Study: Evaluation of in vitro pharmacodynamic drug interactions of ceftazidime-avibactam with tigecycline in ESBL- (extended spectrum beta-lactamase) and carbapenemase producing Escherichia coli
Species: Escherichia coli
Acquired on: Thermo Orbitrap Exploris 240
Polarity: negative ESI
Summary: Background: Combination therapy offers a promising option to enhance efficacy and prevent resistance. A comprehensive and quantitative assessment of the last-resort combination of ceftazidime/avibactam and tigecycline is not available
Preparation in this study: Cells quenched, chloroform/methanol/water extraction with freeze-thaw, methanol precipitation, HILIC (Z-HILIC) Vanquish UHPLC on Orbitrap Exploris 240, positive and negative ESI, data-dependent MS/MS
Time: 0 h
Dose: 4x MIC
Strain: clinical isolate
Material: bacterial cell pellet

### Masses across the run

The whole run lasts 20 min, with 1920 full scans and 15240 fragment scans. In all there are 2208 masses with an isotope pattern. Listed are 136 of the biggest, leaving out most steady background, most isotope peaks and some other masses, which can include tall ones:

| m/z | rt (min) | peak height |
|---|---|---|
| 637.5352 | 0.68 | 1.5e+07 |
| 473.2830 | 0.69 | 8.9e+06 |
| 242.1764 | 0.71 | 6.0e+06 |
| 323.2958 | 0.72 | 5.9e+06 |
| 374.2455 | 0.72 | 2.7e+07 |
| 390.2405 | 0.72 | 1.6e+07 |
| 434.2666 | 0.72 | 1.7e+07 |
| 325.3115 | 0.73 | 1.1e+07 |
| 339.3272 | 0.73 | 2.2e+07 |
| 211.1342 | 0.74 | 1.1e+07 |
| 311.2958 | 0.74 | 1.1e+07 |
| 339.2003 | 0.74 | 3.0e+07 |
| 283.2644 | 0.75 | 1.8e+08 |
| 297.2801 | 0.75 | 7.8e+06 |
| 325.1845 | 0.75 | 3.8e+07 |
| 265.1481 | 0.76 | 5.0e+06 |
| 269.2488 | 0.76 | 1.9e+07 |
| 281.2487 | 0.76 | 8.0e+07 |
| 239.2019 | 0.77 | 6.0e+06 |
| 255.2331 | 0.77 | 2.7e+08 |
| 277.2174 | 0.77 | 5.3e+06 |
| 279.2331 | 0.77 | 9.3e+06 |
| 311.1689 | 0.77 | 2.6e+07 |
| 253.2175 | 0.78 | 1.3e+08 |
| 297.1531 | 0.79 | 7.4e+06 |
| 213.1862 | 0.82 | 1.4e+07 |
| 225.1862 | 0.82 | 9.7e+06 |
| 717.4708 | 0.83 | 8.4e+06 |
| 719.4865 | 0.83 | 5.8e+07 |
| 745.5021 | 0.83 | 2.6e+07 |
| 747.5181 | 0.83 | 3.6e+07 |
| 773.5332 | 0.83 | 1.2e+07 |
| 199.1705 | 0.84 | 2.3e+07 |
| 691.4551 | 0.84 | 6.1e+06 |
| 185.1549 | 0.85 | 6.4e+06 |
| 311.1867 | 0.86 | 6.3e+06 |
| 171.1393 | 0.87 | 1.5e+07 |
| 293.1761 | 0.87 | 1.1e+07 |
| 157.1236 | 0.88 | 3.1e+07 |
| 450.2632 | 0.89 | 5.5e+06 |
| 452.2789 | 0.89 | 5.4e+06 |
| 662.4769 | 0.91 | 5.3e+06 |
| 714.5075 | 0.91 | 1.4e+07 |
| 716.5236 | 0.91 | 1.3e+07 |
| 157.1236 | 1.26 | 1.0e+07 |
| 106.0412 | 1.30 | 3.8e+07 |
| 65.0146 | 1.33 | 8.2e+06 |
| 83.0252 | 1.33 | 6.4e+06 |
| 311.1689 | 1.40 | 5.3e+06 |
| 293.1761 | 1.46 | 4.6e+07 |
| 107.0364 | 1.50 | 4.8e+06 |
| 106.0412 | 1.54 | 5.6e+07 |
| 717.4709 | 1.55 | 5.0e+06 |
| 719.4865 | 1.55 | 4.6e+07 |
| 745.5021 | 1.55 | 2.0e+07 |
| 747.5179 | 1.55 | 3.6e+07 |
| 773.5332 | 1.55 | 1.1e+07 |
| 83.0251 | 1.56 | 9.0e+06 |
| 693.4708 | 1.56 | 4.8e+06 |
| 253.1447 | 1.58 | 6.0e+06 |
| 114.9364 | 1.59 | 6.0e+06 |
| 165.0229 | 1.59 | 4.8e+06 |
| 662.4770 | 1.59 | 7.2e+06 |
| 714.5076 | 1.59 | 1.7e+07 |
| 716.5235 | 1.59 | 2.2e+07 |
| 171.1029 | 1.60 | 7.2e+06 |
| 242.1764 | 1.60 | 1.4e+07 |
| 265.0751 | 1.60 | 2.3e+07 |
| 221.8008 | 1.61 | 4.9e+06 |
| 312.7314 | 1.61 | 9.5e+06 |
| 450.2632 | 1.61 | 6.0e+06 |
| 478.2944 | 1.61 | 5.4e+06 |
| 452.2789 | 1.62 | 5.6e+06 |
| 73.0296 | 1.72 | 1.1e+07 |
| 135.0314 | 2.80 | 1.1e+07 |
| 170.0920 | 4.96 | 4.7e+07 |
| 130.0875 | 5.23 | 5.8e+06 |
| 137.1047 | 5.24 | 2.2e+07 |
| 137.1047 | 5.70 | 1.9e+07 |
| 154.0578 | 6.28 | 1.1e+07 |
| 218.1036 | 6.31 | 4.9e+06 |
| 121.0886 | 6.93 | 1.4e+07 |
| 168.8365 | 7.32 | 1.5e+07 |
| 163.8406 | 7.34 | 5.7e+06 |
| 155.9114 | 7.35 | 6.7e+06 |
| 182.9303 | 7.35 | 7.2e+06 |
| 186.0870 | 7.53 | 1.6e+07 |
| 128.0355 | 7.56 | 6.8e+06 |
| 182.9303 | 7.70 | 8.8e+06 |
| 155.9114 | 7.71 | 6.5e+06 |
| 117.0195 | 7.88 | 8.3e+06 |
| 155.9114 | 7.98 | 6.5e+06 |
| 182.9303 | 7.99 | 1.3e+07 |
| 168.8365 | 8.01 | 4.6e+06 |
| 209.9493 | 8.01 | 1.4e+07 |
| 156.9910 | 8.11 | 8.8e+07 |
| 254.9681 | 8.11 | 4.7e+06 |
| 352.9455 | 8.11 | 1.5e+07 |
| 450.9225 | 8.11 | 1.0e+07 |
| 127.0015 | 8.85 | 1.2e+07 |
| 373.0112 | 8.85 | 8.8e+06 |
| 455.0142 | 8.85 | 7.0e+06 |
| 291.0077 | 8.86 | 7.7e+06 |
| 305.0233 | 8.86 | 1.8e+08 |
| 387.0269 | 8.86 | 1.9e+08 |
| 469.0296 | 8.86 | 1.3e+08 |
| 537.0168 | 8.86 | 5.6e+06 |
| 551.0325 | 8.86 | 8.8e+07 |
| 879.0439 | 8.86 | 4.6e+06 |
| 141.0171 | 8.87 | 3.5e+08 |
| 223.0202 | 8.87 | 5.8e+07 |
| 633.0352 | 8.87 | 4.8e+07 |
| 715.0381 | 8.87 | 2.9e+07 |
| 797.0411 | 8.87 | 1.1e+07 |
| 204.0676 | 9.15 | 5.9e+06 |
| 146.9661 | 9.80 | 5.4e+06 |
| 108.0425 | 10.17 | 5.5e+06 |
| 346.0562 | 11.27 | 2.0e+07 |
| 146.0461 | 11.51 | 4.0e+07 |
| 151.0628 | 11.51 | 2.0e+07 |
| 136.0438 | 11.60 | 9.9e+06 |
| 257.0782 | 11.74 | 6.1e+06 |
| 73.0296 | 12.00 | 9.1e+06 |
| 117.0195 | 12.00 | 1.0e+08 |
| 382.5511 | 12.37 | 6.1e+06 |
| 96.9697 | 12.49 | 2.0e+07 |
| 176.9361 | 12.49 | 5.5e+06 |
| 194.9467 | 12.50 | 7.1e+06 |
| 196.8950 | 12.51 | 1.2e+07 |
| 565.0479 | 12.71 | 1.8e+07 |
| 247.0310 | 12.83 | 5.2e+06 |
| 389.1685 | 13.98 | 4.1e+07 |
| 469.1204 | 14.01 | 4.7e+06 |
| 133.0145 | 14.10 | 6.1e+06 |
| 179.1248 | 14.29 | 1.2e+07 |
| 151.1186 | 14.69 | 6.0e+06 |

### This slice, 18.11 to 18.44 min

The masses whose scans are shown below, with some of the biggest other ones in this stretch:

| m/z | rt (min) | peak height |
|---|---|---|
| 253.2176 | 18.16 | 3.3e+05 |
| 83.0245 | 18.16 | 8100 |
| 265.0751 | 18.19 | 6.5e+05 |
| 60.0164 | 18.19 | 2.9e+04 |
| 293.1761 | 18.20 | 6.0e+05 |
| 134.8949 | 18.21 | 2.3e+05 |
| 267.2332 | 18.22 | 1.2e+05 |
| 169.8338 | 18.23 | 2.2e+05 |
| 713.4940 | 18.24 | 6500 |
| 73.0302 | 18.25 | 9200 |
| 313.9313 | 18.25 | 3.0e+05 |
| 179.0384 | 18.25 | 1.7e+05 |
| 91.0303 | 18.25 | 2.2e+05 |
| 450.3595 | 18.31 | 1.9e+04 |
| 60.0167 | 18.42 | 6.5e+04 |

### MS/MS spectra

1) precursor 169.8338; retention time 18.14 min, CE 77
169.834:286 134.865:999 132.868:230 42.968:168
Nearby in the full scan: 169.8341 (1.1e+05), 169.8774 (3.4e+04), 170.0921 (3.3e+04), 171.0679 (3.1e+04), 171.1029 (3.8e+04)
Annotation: Likely inorganic or metal-containing ion.

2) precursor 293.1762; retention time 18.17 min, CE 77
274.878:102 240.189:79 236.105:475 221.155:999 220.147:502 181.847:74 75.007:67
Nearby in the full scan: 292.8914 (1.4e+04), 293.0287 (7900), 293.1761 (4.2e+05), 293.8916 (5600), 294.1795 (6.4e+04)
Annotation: Candidate ion formulas, none certain: C17H25O4-, score 0.89.

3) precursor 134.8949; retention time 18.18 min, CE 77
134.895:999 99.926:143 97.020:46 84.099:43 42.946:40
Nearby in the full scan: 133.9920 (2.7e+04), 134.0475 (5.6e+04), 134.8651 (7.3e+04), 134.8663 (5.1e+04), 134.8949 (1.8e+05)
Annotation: Likely inorganic or metal-containing ion. A better scan would help confirm this.

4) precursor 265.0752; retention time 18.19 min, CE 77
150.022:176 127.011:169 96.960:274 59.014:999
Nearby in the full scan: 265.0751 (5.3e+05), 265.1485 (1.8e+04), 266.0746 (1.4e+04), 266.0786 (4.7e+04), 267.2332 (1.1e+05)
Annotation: Best ion formula, uncertain: C10H17O6S-.
Assigned peaks:
- 96.960 = HO4S- loss of C10H16O2
- 59.014 = C2H3O2-

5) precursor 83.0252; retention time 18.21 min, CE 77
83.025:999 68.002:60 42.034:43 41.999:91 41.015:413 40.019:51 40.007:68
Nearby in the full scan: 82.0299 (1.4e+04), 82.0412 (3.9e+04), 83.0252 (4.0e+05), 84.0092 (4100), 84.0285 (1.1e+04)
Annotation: Ion C3H3N2O-, likely [M-H]- of C3H4N2O; structure open.
Assigned peaks:
- 83.025 = precursor
- 68.002 = C2N2O-•
- 41.999 = CNO- loss of C2H3N
- 40.019 = C2H2N- loss of HNCO
Chance of each structure for C3H4N2O [M-H]-:
- N-cyanoacetamide, CC(=O)NC#N (0.31)
- none of these (0.69)

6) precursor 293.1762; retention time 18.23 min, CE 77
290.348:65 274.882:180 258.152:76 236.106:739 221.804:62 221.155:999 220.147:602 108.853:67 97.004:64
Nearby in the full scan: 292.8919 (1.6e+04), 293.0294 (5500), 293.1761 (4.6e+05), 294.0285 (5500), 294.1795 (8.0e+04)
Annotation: Candidate ion formulas, none certain: C17H25O4-, score 0.86.

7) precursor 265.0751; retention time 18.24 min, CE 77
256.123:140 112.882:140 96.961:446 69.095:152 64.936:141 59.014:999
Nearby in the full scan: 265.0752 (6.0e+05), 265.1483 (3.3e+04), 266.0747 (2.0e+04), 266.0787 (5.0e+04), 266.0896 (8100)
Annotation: Best ion formula, uncertain: C10H17O6S-.
Assigned peaks:
- 96.961 = HO4S- loss of C10H16O2
- 59.014 = C2H3O2-

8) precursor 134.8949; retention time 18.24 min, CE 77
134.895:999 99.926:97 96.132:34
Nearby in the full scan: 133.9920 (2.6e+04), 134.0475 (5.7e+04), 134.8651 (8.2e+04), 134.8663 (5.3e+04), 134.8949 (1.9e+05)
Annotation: Likely inorganic or metal-containing ion. A better scan would help confirm this.

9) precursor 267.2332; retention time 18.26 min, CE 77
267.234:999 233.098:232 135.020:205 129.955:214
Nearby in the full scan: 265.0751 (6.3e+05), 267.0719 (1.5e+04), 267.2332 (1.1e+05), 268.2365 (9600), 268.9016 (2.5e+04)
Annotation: Best ion formula, uncertain: C17H31O2-.

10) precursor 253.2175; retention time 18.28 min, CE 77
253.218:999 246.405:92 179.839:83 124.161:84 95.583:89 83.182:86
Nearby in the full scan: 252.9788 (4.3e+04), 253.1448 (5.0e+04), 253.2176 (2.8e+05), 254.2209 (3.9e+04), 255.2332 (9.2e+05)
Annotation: Ion formula C16H29O2-; adduct and structure open. A better scan would help confirm this.

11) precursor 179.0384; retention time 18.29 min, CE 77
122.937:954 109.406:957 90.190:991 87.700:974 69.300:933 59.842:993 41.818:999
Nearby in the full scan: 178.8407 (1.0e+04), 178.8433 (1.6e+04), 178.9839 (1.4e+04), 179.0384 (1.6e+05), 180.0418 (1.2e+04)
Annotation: Best ion formula, uncertain: C6H11O4S-. A better scan would help confirm this. Some main peaks are unassigned, so the spectrum may be mixed.

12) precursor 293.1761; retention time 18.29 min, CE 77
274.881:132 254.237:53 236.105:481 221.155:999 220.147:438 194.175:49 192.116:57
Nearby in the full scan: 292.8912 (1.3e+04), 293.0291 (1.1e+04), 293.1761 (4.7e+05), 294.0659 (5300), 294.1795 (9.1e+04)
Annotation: Formula only (level 4): ion C17H25O4-; adduct uncertain.
Assigned peaks:
- 236.105 = C13H16O4-•
- 221.155 = C14H21O2- loss of C3H4O2
- 220.147 = C14H20O2-•

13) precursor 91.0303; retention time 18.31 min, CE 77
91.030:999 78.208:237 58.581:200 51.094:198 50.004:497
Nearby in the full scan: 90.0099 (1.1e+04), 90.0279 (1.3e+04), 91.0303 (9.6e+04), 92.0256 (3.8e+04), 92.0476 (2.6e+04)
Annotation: Ion formula C5H3N2-; adduct and structure open. A better scan would help confirm this.

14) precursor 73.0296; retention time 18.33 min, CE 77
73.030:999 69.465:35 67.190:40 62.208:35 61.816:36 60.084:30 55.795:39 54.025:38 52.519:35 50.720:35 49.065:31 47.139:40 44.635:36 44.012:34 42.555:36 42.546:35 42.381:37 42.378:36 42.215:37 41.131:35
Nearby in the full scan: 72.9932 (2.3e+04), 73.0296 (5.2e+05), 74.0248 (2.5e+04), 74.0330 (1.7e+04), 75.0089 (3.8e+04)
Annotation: Ion formula C3H5O2-; adduct and structure open.

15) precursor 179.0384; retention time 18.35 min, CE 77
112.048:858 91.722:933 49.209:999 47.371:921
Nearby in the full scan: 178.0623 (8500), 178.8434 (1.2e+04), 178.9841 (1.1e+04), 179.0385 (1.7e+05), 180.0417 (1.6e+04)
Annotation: Best ion formula, uncertain: C6H11O4S-. A better scan would help confirm this. Some main peaks are unassigned, so the spectrum may be mixed.

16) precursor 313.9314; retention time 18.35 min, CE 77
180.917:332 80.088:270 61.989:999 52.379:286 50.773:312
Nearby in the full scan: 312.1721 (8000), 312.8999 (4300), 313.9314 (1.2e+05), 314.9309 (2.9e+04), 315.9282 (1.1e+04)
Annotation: Likely inorganic or metal-containing ion. A better scan would help confirm this.

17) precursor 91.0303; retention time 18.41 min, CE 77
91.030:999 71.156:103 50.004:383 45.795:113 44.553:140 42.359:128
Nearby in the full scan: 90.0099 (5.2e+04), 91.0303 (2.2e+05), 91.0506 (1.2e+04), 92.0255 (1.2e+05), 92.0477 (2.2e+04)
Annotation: Ion formula C5H3N2-; adduct and structure open. A better scan would help confirm this.

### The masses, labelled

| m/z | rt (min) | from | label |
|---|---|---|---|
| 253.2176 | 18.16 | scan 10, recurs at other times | probably C16H29O2- (perhaps background, or a peak's tail) |
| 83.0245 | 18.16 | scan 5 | probably C3H4N2O [M-H]- |
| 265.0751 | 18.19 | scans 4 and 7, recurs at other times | tentatively C10H17O6S- (perhaps background, or a peak's tail) |
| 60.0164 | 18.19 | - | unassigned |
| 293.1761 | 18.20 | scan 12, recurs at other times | C17H25O4- (perhaps background, or a peak's tail) |
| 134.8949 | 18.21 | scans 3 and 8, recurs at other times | probably an inorganic or metal-containing ion (perhaps background, or a peak's tail) |
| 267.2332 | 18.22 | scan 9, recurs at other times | tentatively C17H31O2- (perhaps background, or a peak's tail) |
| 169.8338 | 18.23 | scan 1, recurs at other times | probably an inorganic or metal-containing ion (perhaps background, or a peak's tail) |
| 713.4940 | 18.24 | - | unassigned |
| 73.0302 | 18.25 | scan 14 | probably C3H5O2- |
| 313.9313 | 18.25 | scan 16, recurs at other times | probably an inorganic or metal-containing ion (perhaps background, or a peak's tail) |
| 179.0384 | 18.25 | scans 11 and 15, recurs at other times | tentatively C6H11O4S- (the spectrum may be mixed) (perhaps background, or a peak's tail) |
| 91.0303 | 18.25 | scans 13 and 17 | probably C5H3N2- |
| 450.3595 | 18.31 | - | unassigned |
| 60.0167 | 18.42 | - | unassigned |